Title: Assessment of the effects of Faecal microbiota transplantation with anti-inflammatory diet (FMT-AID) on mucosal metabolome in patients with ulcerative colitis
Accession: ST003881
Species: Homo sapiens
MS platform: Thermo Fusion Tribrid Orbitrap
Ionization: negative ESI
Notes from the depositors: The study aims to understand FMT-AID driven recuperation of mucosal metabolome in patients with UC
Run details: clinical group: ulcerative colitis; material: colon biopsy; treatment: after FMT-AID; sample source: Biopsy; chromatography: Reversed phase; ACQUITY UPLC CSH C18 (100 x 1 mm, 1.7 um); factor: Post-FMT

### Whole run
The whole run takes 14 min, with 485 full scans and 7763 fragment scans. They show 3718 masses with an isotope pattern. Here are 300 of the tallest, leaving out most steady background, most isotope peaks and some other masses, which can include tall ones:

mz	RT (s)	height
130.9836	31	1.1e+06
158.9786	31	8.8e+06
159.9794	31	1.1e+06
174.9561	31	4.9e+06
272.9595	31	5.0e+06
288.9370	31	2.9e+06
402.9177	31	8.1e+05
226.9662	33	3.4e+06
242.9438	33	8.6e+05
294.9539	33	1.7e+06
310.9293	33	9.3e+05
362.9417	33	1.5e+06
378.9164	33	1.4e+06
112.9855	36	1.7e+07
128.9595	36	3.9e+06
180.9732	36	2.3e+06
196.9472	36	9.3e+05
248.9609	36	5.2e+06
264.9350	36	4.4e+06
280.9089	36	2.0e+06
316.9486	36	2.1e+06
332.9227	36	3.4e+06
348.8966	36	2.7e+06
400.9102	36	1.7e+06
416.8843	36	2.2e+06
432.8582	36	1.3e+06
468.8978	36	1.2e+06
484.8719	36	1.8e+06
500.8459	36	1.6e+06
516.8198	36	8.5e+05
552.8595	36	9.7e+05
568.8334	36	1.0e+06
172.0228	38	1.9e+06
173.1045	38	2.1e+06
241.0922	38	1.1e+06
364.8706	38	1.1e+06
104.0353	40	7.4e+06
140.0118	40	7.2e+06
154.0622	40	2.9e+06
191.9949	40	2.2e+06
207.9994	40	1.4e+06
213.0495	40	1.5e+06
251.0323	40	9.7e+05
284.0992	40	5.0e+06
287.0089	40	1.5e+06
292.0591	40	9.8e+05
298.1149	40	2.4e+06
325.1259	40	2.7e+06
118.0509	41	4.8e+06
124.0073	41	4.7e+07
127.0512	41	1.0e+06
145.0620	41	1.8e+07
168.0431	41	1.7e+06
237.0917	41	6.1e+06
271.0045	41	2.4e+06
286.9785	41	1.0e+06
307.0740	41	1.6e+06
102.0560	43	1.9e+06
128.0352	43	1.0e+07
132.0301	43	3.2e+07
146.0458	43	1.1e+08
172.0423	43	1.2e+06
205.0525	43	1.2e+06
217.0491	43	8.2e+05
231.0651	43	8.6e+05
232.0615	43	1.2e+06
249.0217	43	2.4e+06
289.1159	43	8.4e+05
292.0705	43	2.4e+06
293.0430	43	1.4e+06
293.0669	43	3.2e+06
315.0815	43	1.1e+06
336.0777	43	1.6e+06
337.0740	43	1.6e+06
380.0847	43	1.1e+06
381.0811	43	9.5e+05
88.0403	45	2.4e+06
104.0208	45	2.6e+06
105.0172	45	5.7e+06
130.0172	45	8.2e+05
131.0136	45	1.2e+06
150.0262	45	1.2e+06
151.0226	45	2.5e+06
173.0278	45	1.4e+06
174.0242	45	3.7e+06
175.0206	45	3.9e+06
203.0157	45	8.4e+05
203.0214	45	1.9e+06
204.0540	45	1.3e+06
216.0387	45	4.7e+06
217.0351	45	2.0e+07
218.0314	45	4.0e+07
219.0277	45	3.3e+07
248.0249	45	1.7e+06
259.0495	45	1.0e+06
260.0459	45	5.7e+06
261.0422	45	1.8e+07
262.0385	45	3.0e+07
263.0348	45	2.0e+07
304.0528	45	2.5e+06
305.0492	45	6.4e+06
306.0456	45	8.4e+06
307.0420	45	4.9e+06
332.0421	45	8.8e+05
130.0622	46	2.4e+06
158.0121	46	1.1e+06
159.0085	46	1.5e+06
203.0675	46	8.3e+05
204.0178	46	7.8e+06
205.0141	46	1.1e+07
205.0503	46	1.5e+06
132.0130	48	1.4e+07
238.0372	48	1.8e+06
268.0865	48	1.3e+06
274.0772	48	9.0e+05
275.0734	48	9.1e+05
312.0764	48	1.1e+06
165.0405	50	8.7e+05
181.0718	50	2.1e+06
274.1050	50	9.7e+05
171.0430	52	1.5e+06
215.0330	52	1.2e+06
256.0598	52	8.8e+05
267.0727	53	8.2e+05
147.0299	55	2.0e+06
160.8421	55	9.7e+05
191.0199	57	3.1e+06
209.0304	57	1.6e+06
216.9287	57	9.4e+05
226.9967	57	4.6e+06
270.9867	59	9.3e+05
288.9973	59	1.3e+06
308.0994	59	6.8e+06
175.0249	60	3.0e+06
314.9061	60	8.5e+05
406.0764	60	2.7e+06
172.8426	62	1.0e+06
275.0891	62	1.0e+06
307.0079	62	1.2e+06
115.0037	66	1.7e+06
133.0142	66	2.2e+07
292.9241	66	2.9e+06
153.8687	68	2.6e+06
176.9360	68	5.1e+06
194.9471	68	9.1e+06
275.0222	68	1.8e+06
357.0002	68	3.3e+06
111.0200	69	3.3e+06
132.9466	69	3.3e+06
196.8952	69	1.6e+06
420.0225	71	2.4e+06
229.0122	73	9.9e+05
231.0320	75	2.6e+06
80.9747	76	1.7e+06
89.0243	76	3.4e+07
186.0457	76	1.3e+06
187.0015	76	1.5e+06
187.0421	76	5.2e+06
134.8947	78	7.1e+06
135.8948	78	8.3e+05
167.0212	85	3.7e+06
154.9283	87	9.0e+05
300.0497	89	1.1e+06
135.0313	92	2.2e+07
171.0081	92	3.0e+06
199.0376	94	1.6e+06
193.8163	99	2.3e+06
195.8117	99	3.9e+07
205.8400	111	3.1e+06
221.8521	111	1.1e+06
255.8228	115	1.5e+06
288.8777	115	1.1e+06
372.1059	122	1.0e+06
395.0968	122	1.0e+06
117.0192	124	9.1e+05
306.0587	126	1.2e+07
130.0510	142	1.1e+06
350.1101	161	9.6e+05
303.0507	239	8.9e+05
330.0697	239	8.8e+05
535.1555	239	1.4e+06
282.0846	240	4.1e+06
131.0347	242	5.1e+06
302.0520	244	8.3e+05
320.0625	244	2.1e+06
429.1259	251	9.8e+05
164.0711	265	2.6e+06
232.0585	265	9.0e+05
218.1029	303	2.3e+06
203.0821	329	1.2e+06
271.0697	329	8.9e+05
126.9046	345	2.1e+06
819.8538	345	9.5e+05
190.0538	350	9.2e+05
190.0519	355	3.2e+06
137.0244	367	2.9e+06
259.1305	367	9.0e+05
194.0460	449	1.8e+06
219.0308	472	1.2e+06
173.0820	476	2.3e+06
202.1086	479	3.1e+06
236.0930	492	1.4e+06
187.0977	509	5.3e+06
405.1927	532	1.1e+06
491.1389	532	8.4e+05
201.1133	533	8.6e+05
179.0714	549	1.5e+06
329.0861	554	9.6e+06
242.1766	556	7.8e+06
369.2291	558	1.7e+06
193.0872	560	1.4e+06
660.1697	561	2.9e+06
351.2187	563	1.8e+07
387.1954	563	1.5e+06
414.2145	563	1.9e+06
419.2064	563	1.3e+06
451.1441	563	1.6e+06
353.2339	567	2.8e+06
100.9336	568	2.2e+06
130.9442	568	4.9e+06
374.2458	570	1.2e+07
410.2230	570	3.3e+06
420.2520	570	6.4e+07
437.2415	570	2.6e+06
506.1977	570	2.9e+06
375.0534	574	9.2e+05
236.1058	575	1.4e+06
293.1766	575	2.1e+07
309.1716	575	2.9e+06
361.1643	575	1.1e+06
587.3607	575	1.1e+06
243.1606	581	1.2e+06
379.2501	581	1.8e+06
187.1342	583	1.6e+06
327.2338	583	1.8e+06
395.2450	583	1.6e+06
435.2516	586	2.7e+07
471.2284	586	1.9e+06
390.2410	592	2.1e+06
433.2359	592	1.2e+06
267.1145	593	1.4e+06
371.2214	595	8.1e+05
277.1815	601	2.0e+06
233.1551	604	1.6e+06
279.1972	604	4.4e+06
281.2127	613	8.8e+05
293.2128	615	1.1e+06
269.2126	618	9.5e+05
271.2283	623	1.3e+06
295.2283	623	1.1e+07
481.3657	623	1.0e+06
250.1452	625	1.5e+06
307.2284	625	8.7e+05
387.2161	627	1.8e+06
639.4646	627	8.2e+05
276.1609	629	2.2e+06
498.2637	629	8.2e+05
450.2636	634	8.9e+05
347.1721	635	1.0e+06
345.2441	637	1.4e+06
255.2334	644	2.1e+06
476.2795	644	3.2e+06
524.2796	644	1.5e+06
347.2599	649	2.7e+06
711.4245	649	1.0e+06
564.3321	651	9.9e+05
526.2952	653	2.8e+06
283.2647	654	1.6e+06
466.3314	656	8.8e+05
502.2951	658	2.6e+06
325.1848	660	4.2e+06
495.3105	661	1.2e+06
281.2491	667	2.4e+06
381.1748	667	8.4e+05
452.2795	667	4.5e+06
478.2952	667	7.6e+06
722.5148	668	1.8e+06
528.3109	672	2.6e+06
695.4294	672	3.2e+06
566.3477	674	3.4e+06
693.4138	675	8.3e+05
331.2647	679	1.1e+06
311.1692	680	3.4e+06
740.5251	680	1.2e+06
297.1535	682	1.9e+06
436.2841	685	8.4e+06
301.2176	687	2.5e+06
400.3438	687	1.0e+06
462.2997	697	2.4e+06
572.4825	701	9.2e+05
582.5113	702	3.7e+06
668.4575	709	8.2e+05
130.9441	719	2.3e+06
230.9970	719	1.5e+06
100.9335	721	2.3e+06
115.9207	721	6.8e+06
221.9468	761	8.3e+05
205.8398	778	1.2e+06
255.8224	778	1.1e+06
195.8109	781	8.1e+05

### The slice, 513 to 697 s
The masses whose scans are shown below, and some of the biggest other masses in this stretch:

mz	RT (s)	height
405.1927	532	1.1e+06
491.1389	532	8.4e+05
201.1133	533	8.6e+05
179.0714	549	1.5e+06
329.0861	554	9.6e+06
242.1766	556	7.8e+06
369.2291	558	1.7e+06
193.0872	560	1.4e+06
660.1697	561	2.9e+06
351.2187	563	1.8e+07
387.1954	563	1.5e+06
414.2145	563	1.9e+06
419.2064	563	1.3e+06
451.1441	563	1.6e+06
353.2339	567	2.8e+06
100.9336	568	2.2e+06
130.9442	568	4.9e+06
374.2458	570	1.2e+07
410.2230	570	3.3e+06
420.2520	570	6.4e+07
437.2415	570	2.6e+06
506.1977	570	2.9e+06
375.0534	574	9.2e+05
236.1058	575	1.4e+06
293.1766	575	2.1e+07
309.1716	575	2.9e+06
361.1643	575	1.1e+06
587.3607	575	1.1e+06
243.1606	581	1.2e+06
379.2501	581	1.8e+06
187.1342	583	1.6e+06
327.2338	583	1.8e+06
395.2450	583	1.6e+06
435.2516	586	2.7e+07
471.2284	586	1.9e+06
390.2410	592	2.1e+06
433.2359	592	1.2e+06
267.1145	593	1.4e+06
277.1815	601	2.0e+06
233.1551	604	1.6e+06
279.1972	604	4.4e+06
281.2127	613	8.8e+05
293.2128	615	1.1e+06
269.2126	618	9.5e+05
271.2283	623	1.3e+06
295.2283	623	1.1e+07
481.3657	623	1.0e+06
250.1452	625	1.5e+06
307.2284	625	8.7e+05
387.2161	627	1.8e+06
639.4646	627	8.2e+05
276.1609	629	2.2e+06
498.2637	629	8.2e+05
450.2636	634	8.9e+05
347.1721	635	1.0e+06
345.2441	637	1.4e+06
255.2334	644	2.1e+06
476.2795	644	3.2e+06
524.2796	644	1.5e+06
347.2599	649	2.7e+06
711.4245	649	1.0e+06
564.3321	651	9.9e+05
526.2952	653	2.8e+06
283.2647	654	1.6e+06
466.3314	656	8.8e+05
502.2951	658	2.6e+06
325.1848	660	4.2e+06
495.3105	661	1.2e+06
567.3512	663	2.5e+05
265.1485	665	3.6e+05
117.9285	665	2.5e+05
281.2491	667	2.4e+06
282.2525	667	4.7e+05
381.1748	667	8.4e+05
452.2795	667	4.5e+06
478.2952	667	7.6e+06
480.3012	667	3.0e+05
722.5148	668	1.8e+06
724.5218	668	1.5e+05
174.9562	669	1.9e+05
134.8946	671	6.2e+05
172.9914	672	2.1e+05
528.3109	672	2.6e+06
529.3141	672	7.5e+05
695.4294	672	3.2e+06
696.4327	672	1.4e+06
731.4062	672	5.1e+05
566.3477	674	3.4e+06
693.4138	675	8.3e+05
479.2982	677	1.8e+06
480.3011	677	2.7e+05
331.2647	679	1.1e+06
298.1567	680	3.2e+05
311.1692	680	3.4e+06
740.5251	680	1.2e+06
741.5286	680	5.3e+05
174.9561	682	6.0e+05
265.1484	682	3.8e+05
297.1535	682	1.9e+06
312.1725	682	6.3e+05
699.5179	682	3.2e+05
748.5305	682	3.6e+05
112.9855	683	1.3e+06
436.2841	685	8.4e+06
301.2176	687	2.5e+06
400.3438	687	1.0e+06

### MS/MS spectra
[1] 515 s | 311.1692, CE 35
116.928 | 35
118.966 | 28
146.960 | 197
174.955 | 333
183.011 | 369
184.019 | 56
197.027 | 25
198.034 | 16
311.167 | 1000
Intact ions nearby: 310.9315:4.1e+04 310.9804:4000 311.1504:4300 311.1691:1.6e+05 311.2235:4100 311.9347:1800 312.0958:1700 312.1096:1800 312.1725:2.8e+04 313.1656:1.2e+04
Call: Ion C17H27O3S-, likely [M-H]- of C17H28O3S; structure open.

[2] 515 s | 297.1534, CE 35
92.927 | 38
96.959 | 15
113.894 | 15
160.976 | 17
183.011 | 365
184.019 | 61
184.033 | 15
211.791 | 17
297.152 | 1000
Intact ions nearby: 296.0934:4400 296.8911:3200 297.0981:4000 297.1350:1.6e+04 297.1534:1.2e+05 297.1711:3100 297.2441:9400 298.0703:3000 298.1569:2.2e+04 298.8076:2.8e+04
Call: Ion C16H25O3S-, likely [M-H]- of C16H26O3S; structure open. Class: Benzene and substituted derivatives. A better scan would help confirm this.
Peak formulas, by exact mass:
297.152 C16H25O3S- precursor
184.019 C8H8O3S-•
183.011 C8H7O3S-
Structure candidates for C16H26O3S [M-H]-, most likely first:
6% 4-decan-2-ylbenzenesulfonic acid, CCCCCCCCC(C)c1ccc(S(=O)(=O)O)cc1
5% 4-decan-3-ylbenzenesulfonic acid, CCCCCCCC(CC)c1ccc(S(=O)(=O)O)cc1
4% C10-LAS, CCCCCCC(CCC)c1ccc(S(=O)(=O)O)cc1
3% 4-decan-5-ylbenzenesulfonic acid, CCCCCC(CCCC)c1ccc(S(=O)(=O)O)cc1
3% 4-decylbenzenesulfonic acid, CCCCCCCCCCc1ccc(S(=O)(=O)O)cc1
79% other

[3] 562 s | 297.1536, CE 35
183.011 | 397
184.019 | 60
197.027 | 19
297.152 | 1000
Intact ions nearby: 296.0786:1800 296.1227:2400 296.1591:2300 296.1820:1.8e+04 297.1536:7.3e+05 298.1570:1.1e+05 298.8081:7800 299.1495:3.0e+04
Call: [M-H]- of C16H26O3S; a weak lead is 4-decan-3-ylbenzenesulfonic acid, CCCCCCCC(CC)c1ccc(S(=O)(=O)O)cc1 or something close to it. Class: Benzene and substituted derivatives.
Peak formulas, by exact mass:
297.152 C16H25O3S- precursor
197.027 C9H9O3S-
184.019 C8H8O3S-•
183.011 C8H7O3S-
Structure candidates for C16H26O3S [M-H]-, most likely first:
4% 4-decan-3-ylbenzenesulfonic acid, CCCCCCCC(CC)c1ccc(S(=O)(=O)O)cc1
4% C10-LAS, CCCCCCC(CCC)c1ccc(S(=O)(=O)O)cc1
3% 4-decan-2-ylbenzenesulfonic acid, CCCCCCCCC(C)c1ccc(S(=O)(=O)O)cc1
89% other

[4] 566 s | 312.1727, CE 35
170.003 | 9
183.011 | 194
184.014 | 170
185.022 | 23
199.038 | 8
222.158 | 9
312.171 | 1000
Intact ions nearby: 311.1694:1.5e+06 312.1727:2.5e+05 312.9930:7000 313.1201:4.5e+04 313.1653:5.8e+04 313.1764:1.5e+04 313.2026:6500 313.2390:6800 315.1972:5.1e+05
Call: Ion C17H27O3S-, likely [M-H]- of C17H28O3S; structure open. Class: Benzene and substituted derivatives. The selected precursor is its M+1 isotope peak.

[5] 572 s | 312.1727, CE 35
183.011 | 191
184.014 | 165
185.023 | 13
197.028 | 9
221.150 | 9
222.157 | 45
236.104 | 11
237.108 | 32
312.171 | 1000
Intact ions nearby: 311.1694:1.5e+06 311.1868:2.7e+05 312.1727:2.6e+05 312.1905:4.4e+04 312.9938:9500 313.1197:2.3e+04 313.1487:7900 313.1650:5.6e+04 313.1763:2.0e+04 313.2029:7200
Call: Ion formula C17H27O3S-; adduct and structure open. The selected precursor is its M+1 isotope peak.

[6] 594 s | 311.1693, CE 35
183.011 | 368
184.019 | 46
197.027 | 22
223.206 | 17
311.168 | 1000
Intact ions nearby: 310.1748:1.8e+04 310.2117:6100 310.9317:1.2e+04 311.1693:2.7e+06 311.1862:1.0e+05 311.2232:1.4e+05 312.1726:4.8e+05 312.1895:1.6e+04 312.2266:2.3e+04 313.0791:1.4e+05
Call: Ion formula C17H27O3S-; adduct and structure open. Class: Benzene and substituted derivatives.
Peak formulas, by exact mass:
311.168 C17H27O3S- precursor
223.206 C15H27O-
197.027 C9H9O3S-
184.019 C8H8O3S-•
183.011 C8H7O3S-

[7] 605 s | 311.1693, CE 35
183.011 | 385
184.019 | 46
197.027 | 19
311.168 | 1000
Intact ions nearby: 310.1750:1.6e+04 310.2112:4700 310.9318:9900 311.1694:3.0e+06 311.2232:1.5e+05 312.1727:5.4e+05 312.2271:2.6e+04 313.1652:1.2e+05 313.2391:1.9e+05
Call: Ion formula C17H27O3S-; adduct and structure open.
Peak formulas, by exact mass:
311.168 C17H27O3S- precursor
197.027 C9H9O3S-
184.019 C8H8O3S-•
183.011 C8H7O3S-

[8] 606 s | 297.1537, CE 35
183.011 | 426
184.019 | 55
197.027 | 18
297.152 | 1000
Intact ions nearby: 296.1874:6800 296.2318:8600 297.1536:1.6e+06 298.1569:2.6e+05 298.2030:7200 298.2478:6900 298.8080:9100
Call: Ion C16H25O3S-, likely [M-H]- of C16H26O3S; structure open. Class: Benzene and substituted derivatives.
Peak formulas, by exact mass:
297.152 C16H25O3S- precursor
197.027 C9H9O3S-
184.019 C8H8O3S-•
183.011 C8H7O3S-
Structure candidates for C16H26O3S [M-H]-, most likely first:
19% 4-decan-3-ylbenzenesulfonic acid, CCCCCCCC(CC)c1ccc(S(=O)(=O)O)cc1
7% 4-decan-2-ylbenzenesulfonic acid, CCCCCCCCC(C)c1ccc(S(=O)(=O)O)cc1
5% 4-decylbenzenesulfonic acid, CCCCCCCCCCc1ccc(S(=O)(=O)O)cc1
4% 4-decan-5-ylbenzenesulfonic acid, CCCCCC(CCCC)c1ccc(S(=O)(=O)O)cc1
4% C10-LAS, CCCCCCC(CCC)c1ccc(S(=O)(=O)O)cc1
61% other

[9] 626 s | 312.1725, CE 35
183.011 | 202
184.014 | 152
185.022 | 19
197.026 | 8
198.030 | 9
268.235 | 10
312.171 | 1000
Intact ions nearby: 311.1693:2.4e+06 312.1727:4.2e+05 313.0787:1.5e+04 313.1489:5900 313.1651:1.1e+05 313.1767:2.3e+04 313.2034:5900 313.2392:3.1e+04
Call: Ion C17H27O3S-, likely [M-H]- of C17H28O3S; structure open. Class: Benzene and substituted derivatives. The selected precursor is its M+1 isotope peak.

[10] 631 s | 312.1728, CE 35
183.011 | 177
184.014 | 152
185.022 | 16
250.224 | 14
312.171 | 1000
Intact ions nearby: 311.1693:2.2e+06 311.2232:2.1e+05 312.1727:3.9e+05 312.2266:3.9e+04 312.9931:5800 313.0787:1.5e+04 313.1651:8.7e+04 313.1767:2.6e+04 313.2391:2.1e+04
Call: Ion C17H27O3S-, likely [M-H]- of C17H28O3S; structure open. Class: Benzene and substituted derivatives. The selected precursor is its M+1 isotope peak.

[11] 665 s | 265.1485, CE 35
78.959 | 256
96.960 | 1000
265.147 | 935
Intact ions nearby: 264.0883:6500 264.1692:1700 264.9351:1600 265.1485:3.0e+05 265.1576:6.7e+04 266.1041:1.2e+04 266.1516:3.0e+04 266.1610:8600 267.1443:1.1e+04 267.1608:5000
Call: Likely Dodecyl sulfate, CCCCCCCCCCCCOS(=O)(=O)O or a close isomer (C12H26O4S, [M-H]-). Class: Organic sulfuric acids and derivatives.
Peak formulas, by exact mass:
265.147 C12H25O4S- precursor
96.960 HO4S-

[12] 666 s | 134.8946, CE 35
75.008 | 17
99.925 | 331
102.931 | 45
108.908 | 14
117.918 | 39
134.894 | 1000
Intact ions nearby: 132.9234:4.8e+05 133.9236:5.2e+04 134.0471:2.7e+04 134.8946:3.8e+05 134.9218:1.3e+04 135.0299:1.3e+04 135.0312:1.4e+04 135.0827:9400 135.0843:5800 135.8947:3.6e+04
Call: Likely inorganic or metal-containing ion.

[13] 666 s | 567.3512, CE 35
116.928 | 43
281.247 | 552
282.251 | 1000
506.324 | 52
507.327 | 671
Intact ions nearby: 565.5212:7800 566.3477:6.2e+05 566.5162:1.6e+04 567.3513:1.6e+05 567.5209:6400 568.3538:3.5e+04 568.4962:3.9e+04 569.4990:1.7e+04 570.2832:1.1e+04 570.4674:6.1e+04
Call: Ion formula C27H53NO9P-; adduct and structure open. The selected precursor is its M+1 isotope peak.

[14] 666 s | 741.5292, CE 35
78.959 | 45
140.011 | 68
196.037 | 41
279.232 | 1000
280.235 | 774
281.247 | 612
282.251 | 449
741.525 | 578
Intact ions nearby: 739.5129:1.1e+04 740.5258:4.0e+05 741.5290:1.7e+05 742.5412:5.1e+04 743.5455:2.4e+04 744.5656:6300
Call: [M-H]- of PE 36:3, C41H76NO8P. The selected precursor is its M+1 isotope peak.

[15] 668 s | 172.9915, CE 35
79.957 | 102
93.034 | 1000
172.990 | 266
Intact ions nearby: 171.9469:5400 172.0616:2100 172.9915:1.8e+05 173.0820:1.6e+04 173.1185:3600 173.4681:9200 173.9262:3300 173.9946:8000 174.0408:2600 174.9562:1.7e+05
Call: [M-H]- of C6H6O4S; a weak lead is Phenylsulfate, O=S(=O)(O)Oc1ccccc1 or something close to it.
Peak formulas, by exact mass:
172.990 C6H5O4S- precursor
93.034 C6H5O-
Structure candidates for C6H6O4S [M-H]-, most likely first:
48% Phenylsulfate, O=S(=O)(O)Oc1ccccc1
7% O-phenolsulfonic acid, O=S(=O)(O)c1ccccc1O
4% m-Phenolsulfonic acid, O=S(=O)(O)c1cccc(O)c1
41% other

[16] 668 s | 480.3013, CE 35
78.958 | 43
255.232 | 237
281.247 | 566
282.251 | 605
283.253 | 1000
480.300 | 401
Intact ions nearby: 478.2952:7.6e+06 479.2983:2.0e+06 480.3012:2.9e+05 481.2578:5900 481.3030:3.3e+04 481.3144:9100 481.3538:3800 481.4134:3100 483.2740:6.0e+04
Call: Ion formula C23H45NO7P-; adduct and structure open. The selected precursor is its M+2 isotope peak.

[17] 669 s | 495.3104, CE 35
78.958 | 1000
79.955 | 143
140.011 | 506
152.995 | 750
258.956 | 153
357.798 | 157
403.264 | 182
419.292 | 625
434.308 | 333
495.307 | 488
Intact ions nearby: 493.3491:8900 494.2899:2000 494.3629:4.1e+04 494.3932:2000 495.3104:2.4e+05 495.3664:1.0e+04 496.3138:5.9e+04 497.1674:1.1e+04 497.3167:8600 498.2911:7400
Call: Best ion formula, uncertain: C24H48O8P-. A better scan would help confirm this.
Peak formulas, by exact mass:
495.307 C24H48O8P- precursor
419.292 C22H44O5P-
152.995 C3H6O5P-
140.011 C6H4O4-•
78.958 O3P-

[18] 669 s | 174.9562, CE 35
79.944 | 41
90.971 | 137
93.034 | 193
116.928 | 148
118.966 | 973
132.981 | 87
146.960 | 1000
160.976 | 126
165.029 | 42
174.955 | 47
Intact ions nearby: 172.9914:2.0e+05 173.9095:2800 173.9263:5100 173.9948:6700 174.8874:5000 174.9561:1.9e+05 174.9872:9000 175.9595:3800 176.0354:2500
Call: Likely calcium adduct ion: CaC3H3O6-.

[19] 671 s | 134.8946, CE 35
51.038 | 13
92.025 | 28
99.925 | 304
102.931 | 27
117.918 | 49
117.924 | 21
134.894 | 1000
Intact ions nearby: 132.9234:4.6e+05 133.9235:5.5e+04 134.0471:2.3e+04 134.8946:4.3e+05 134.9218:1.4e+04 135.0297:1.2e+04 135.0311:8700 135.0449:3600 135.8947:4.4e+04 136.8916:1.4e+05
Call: Likely inorganic or metal-containing ion.

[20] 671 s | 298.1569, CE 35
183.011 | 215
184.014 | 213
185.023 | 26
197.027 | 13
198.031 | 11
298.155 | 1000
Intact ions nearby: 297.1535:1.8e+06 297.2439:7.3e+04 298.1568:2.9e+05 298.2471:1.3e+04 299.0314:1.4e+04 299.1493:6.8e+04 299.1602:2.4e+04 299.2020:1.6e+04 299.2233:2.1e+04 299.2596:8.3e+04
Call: Ion formula C16H25O3S-; adduct and structure open. The selected precursor is its M+1 isotope peak.

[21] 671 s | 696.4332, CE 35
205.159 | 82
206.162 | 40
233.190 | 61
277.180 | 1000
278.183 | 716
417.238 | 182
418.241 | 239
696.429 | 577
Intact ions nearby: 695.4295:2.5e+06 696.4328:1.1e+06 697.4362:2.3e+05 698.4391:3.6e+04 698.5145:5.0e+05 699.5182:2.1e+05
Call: Likely Antioxidant 697, CC(C)(C)c1cc(CCC(=O)OCCNC(=O)C(=O)NCCOC(=O)CCc2cc(C(C)(C)C)c(O)c(C(C)(C)C)c2)cc(C(C)(C)C)c1O (C40H60N2O8, [M-H]-). Class: Carboxylic acids and derivatives. The selected precursor is its M+1 isotope peak.

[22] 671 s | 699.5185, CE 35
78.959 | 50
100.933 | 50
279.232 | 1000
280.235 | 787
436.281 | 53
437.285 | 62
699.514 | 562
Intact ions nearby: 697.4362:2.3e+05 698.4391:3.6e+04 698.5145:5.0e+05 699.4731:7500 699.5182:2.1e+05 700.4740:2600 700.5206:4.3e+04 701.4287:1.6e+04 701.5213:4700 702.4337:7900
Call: [M-H]- of PE O-34:3, C39H74NO7P. The selected precursor is its M+1 isotope peak.

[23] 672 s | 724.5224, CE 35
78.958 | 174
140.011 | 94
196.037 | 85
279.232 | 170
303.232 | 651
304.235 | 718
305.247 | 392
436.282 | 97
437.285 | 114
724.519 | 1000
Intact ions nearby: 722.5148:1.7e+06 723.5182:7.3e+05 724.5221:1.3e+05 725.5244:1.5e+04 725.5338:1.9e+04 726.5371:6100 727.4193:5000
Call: Best ion formula, uncertain: C41H73NO7P-. The selected precursor is its M+2 isotope peak.

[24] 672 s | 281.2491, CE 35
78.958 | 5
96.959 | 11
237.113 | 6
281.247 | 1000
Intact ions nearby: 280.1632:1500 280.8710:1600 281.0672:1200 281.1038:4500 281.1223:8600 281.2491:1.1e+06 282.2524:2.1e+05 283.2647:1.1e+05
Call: Ion formula C18H33O2-; adduct and structure open. Possibly formed in the source.

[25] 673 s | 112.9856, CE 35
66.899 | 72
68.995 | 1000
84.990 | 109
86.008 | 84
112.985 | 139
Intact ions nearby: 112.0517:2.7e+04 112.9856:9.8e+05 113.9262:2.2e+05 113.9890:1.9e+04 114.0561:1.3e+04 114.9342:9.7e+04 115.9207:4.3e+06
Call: Tentatively Trifluoroacetic acid, O=C(O)C(F)(F)F (C2HF3O2, [M-H]-).
Peak formulas, by exact mass:
112.985 C2F3O2- precursor
84.990 CF3O-
68.995 CF3-
Structure candidates for C2HF3O2 [M-H]-, most likely first:
51% Trifluoroacetic acid, O=C(O)C(F)(F)F
18% 2,2-difluoro-2-hydroxyacetyl fluoride, O=C(F)C(O)(F)F
4% difluoromethyl carbonofluoridate, O=C(F)OC(F)F
27% other

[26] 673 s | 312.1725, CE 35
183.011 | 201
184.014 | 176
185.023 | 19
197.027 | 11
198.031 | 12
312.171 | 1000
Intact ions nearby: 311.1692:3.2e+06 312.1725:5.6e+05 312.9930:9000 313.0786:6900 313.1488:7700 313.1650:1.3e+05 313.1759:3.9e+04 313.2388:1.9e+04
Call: Ion C17H27O3S-, likely [M-H]- of C17H28O3S; structure open. Class: Benzene and substituted derivatives. The selected precursor is its M+1 isotope peak.

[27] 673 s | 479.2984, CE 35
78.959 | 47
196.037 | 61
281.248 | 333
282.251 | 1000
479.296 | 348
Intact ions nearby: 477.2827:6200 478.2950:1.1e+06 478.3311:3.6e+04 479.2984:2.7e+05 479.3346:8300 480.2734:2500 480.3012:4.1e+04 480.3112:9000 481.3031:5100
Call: Ion formula C23H45NO7P-; adduct and structure open. The selected precursor is its M+1 isotope peak.

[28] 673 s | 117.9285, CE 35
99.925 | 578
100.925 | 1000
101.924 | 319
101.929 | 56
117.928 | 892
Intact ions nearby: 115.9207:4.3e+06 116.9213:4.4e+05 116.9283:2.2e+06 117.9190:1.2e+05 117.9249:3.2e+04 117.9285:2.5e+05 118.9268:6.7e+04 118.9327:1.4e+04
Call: Likely inorganic or metal-containing ion. A better scan would help confirm this.

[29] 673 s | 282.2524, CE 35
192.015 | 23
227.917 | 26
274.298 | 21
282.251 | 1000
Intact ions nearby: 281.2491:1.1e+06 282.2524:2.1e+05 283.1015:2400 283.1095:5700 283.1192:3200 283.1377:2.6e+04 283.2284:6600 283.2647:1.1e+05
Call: Best ion formula, uncertain: C18H33O2-. The selected precursor is its M+1 isotope peak.

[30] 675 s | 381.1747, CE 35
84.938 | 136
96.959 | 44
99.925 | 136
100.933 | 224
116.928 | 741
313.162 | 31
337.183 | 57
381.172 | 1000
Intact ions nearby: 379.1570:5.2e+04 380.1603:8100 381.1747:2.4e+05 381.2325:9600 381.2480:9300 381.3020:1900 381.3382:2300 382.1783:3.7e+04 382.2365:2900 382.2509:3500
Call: Likely chromium adduct ion: CrC18H33O5-.

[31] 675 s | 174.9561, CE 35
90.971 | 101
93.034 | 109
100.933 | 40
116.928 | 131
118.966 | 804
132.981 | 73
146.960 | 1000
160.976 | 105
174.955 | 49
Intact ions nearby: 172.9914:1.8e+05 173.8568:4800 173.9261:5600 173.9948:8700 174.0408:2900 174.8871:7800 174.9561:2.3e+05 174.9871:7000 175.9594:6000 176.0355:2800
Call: Likely calcium adduct ion: CaC3H3O6-.

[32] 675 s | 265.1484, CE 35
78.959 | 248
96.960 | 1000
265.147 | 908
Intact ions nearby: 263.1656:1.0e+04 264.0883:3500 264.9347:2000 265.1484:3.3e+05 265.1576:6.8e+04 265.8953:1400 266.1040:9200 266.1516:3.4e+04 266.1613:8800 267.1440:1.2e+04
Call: Likely Dodecyl sulfate, CCCCCCCCCCCCOS(=O)(=O)O or a close isomer (C12H26O4S, [M-H]-). Class: Organic sulfuric acids and derivatives.
Peak formulas, by exact mass:
265.147 C12H25O4S- precursor
96.960 HO4S-

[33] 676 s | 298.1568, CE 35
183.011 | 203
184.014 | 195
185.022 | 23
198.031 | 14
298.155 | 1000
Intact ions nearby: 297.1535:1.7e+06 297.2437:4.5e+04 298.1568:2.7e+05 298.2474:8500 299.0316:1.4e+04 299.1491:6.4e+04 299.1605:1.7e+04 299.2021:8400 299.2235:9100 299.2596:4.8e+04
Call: Ion formula C16H25O3S-; adduct and structure open. The selected precursor is its M+1 isotope peak.

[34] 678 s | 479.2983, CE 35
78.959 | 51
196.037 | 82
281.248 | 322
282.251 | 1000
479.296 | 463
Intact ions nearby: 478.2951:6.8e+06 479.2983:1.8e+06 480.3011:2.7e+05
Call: Ion formula C23H45NO7P-; adduct and structure open. The selected precursor is its M+1 isotope peak.

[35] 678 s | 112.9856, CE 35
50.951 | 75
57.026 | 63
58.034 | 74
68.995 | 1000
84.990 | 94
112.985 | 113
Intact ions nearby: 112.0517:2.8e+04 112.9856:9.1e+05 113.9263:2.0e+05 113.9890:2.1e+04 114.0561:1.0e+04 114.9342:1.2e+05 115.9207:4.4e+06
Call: Ion C2F3O2-, likely [M-H]- of C2HF3O2; structure open. Class: Carboxylic acids and derivatives. A better scan would help confirm this.
Peak formulas, by exact mass:
112.985 C2F3O2- precursor
84.990 CF3O-
68.995 CF3-
Structure candidates for C2HF3O2 [M-H]-, most likely first:
45% Trifluoroacetic acid, O=C(O)C(F)(F)F
18% 2,2-difluoro-2-hydroxyacetyl fluoride, O=C(F)C(O)(F)F
3% fluoro 2,2-difluoroacetate, O=C(OF)C(F)F
34% other

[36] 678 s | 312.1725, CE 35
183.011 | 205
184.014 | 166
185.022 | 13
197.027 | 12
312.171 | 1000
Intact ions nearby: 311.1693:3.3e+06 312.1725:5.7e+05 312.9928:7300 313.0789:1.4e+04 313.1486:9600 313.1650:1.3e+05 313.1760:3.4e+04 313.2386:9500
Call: Ion C17H27O3S-, likely [M-H]- of C17H28O3S; structure open. Class: Benzene and substituted derivatives. The selected precursor is its M+1 isotope peak.

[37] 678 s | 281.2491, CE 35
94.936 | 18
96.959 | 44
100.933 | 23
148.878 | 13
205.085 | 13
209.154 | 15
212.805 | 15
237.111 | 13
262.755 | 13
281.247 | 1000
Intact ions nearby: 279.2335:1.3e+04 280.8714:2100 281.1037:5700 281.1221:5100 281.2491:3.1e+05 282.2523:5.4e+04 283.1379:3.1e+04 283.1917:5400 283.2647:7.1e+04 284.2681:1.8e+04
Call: Ion formula C18H33O2-; adduct and structure open. Possibly formed in the source.

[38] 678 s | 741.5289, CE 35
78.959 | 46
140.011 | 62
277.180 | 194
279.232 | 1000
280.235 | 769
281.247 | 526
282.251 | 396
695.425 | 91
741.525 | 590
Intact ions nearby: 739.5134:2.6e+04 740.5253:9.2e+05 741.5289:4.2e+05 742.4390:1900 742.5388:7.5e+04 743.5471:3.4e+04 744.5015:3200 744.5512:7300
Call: [M-H]- of PE 36:3, C41H76NO8P. The selected precursor is its M+1 isotope peak.

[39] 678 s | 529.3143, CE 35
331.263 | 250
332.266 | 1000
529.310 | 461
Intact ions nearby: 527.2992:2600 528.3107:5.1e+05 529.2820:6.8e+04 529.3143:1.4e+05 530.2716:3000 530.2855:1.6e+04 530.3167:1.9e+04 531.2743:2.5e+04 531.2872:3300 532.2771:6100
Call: Best ion formula, uncertain: C27H47NO7P-. The selected precursor is its M+1 isotope peak.

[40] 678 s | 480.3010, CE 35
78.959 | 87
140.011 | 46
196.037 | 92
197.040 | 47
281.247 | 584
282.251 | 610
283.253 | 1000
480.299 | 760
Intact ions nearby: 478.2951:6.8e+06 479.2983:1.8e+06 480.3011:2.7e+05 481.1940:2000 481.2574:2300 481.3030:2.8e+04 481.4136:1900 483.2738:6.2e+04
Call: Ion formula C23H45NO7P-; adduct and structure open. The selected precursor is its M+2 isotope peak.

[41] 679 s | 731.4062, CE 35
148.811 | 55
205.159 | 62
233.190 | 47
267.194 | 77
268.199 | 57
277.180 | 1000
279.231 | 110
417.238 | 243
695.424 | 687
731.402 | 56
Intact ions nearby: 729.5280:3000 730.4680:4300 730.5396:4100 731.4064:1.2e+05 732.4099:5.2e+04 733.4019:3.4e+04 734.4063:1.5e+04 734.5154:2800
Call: Likely Antioxidant 697, CC(C)(C)c1cc(CCC(=O)OCCNC(=O)C(=O)NCCOC(=O)CCc2cc(C(C)(C)C)c(O)c(C(C)(C)C)c2)cc(C(C)(C)C)c1O or a close isomer (C40H60N2O8, [M+Cl]-). Class: Carboxylic acids and derivatives.
Peak formulas, by exact mass:
731.402 C40H60ClN2O8- precursor
695.424 C40H59N2O8-
279.231 C18H31O2-
277.180 C17H25O3-
233.190 C16H25O-
205.159 C14H21O-
Structure candidates for C40H60N2O8 [M+Cl]-, most likely first:
48% Antioxidant 697, CC(C)(C)c1cc(CCC(=O)OCCNC(=O)C(=O)NCCOC(=O)CCc2cc(C(C)(C)C)c(O)c(C(C)(C)C)c2)cc(C(C)(C)C)c1O
5% CC(C)(C)c1cc(CCC(=O)OCCN(CCOC(=O)CCc2cc(C(C)(C)C)c(O)c(C(C)(C)C)c2)C(=O)C(N)=O)cc(C(C)(C)C)c1O
4% CC(C)(C)c1cc(CCC(=O)OCCNC(=O)NC(=O)CCOC(=O)CCc2cc(C(C)(C)C)c(O)c(C(C)(C)C)c2)cc(C(C)(C)C)c1O
4% CC(NC(=O)C(=O)NC(C)OC(=O)CCc1cc(C(C)(C)C)c(O)c(C(C)(C)C)c1)OC(=O)CCc1cc(C(C)(C)C)c(O)c(C(C)(C)C)c1
3% CC(C)(C)c1cc(O)cc(C(C)(C)C)c1CCC(=O)OCCNC(=O)C(=O)NCCOC(=O)CCc1c(C(C)(C)C)cc(O)cc1C(C)(C)C
36% other

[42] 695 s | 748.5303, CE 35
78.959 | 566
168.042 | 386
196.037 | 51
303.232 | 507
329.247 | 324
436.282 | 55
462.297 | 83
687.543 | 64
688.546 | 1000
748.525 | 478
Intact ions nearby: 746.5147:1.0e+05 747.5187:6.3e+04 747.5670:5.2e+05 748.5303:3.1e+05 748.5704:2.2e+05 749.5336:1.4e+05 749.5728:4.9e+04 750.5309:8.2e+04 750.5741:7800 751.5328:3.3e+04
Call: Ion formula C43H75NO7P-; adduct and structure open. Class: Glycerophospholipids.
Peak formulas, by exact mass:
748.525 C43H75NO7P- precursor
462.297 C23H45NO6P-
436.282 C21H43NO6P-
329.247 C22H33O2-
303.232 C20H31O2-
196.037 C5H11NO5P-
168.042 C4H11NO4P-
78.959 O3P-

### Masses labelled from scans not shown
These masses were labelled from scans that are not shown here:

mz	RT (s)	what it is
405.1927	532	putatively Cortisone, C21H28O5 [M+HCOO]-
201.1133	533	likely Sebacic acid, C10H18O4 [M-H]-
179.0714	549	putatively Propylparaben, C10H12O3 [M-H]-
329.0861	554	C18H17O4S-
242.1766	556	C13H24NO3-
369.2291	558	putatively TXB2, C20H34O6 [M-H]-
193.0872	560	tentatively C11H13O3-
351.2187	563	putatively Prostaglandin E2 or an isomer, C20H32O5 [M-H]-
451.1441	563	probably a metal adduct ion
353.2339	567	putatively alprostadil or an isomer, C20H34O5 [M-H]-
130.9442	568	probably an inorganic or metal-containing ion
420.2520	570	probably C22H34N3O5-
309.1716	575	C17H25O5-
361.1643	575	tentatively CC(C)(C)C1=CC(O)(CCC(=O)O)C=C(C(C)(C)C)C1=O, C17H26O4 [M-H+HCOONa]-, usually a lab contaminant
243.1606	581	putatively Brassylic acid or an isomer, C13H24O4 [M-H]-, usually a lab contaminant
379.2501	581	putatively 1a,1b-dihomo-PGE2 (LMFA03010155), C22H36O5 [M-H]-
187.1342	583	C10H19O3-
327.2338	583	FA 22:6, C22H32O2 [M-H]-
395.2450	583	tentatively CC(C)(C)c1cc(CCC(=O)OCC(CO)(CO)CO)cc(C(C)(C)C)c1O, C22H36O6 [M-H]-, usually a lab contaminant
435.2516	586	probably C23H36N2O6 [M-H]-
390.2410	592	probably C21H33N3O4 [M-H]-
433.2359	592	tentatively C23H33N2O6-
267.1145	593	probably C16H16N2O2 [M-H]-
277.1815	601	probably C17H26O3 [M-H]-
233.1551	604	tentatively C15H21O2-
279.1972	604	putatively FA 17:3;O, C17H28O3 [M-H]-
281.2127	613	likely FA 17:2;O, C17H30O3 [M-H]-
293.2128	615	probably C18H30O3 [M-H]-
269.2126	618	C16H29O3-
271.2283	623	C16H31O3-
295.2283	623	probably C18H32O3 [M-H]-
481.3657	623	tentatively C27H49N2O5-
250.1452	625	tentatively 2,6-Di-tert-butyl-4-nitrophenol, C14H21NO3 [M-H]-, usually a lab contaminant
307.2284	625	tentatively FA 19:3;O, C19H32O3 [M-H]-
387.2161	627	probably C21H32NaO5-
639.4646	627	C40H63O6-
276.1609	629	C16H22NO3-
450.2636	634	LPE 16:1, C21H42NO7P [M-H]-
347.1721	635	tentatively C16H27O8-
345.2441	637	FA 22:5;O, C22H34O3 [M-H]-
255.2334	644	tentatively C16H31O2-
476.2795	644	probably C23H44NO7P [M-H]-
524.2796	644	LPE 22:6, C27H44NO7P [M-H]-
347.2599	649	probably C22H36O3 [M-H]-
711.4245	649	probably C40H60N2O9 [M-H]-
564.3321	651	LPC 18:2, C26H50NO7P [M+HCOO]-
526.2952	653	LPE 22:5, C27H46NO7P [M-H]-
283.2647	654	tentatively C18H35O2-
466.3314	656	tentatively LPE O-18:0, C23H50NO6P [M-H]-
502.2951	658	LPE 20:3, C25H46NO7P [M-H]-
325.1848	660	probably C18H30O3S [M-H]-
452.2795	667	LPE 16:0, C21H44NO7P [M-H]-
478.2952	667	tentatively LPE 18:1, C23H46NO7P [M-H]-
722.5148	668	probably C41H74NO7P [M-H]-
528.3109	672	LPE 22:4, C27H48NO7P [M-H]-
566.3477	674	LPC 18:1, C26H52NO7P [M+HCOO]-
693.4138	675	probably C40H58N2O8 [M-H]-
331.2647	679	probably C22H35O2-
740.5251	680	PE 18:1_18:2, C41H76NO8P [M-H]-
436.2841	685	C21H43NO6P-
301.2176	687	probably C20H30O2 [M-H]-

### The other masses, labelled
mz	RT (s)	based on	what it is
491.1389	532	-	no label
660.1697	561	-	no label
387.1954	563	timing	probably [M+Cl]- of the molecule that gives 351.2187 (putatively Prostaglandin E2 or an isomer)
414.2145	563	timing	probably [M+NO3]- of the molecule that gives 351.2187 (putatively Prostaglandin E2 or an isomer)
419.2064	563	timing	probably [M-H+HCOONa]- of the molecule that gives 351.2187 (putatively Prostaglandin E2 or an isomer)
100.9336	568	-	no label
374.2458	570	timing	probably [M-H]- of the molecule that gives 420.2520 (C21H33N3O3)
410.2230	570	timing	probably [M+Cl]- of the molecule that gives 420.2520 (C21H33N3O3)
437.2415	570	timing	probably [M+NO3]- of the molecule that gives 420.2520 (C21H33N3O3)
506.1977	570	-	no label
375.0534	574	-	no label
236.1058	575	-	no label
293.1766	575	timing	probably [M-H]- of the molecule that gives 361.1643 (tentatively CC(C)(C)C1=CC(O)(CCC(=O)O)C=C(C(C)(C)C)C1=O), usually a lab contaminant
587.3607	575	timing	probably [2M-H]- of the molecule that gives 361.1643 (tentatively CC(C)(C)C1=CC(O)(CCC(=O)O)C=C(C(C)(C)C)C1=O), usually a lab contaminant
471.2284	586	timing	probably [M+Cl]- of the molecule that gives 435.2516 (C23H36N2O6)
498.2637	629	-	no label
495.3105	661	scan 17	tentatively C24H48O8P-
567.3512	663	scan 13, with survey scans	probably an isotope peak of 566.3478
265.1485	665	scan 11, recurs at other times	likely Dodecyl sulfate or an isomer, C12H26O4S [M-H]-, usually a lab contaminant (perhaps background, or a peak's tail)
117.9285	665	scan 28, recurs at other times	probably an inorganic or metal-containing ion (perhaps background, or a peak's tail)
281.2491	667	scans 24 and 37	probably C18H33O2-
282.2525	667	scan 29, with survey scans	probably an isotope peak of 281.2491
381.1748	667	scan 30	probably a chromium adduct ion
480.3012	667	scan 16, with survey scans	probably an isotope peak of 478.2952
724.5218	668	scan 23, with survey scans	probably an isotope peak of 722.5148
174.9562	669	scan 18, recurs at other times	probably a calcium adduct ion (perhaps background, or a peak's tail)
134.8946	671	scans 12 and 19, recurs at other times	probably an inorganic or metal-containing ion (perhaps background, or a peak's tail)
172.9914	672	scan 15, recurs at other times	tentatively Phenylsulfate or an isomer, C6H6O4S [M-H]- (perhaps background, or a peak's tail)
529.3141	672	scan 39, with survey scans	probably an isotope peak of 528.3109
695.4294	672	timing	probably [M-H]- of the molecule that gives 731.4062 (likely Antioxidant 697 or an isomer), usually a lab contaminant
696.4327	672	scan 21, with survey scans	probably an isotope peak of 695.4294
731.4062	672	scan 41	likely Antioxidant 697 or an isomer, C40H60N2O8 [M+Cl]-, usually a lab contaminant
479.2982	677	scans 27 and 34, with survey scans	probably an isotope peak of 478.2950
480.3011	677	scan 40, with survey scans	probably an isotope peak of 478.2950
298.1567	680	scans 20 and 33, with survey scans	probably an isotope peak of 297.1535
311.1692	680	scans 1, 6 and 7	probably C17H28O3S [M-H]-
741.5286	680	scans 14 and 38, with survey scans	probably an isotope peak of 740.5251
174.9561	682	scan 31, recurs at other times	probably a calcium adduct ion (perhaps background, or a peak's tail)
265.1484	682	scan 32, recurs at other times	likely Dodecyl sulfate or an isomer, C12H26O4S [M-H]-, usually a lab contaminant (perhaps background, or a peak's tail)
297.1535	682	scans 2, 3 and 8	tentatively 4-decan-3-ylbenzenesulfonic acid or an isomer, C16H26O3S [M-H]-, usually a lab contaminant
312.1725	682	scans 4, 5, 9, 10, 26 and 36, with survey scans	probably an isotope peak of 311.1692
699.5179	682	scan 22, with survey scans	probably an isotope peak of 698.5143
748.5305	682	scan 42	C43H75NO7P-
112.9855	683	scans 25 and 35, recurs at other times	tentatively Trifluoroacetic acid, C2HF3O2 [M-H]-, usually a lab contaminant (perhaps background, or a peak's tail)
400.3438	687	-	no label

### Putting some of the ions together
- At 563 s, 4 masses probably come from one molecule, putatively Prostaglandin E2 or an isomer (C20H32O5): 351.2187 [M-H]-, 387.1954 [M+Cl]-, 414.2145 [M+NO3]- and 419.2064 [M-H+HCOONa]-.
- At 570 s, 4 masses probably come from one molecule, C21H33N3O3: 420.2520 [M+HCOO]-, 374.2458 [M-H]-, 410.2230 [M+Cl]- and 437.2415 [M+NO3]-.
- At 575 s, 3 masses probably come from one molecule, tentatively CC(C)(C)C1=CC(O)(CCC(=O)O)C=C(C(C)(C)C)C1=O (C17H26O4), usually a lab contaminant: 361.1643 [M-H+HCOONa]-, 293.1766 [M-H]- and 587.3607 [2M-H]-.
- At 586 s, 2 masses probably come from one molecule, C23H36N2O6: 435.2516 [M-H]- and 471.2284 [M+Cl]-.
- At 672 s, 2 masses probably come from one molecule, likely Antioxidant 697 or an isomer (C40H60N2O8), usually a lab contaminant: 731.4062 [M+Cl]- and 695.4294 [M-H]-.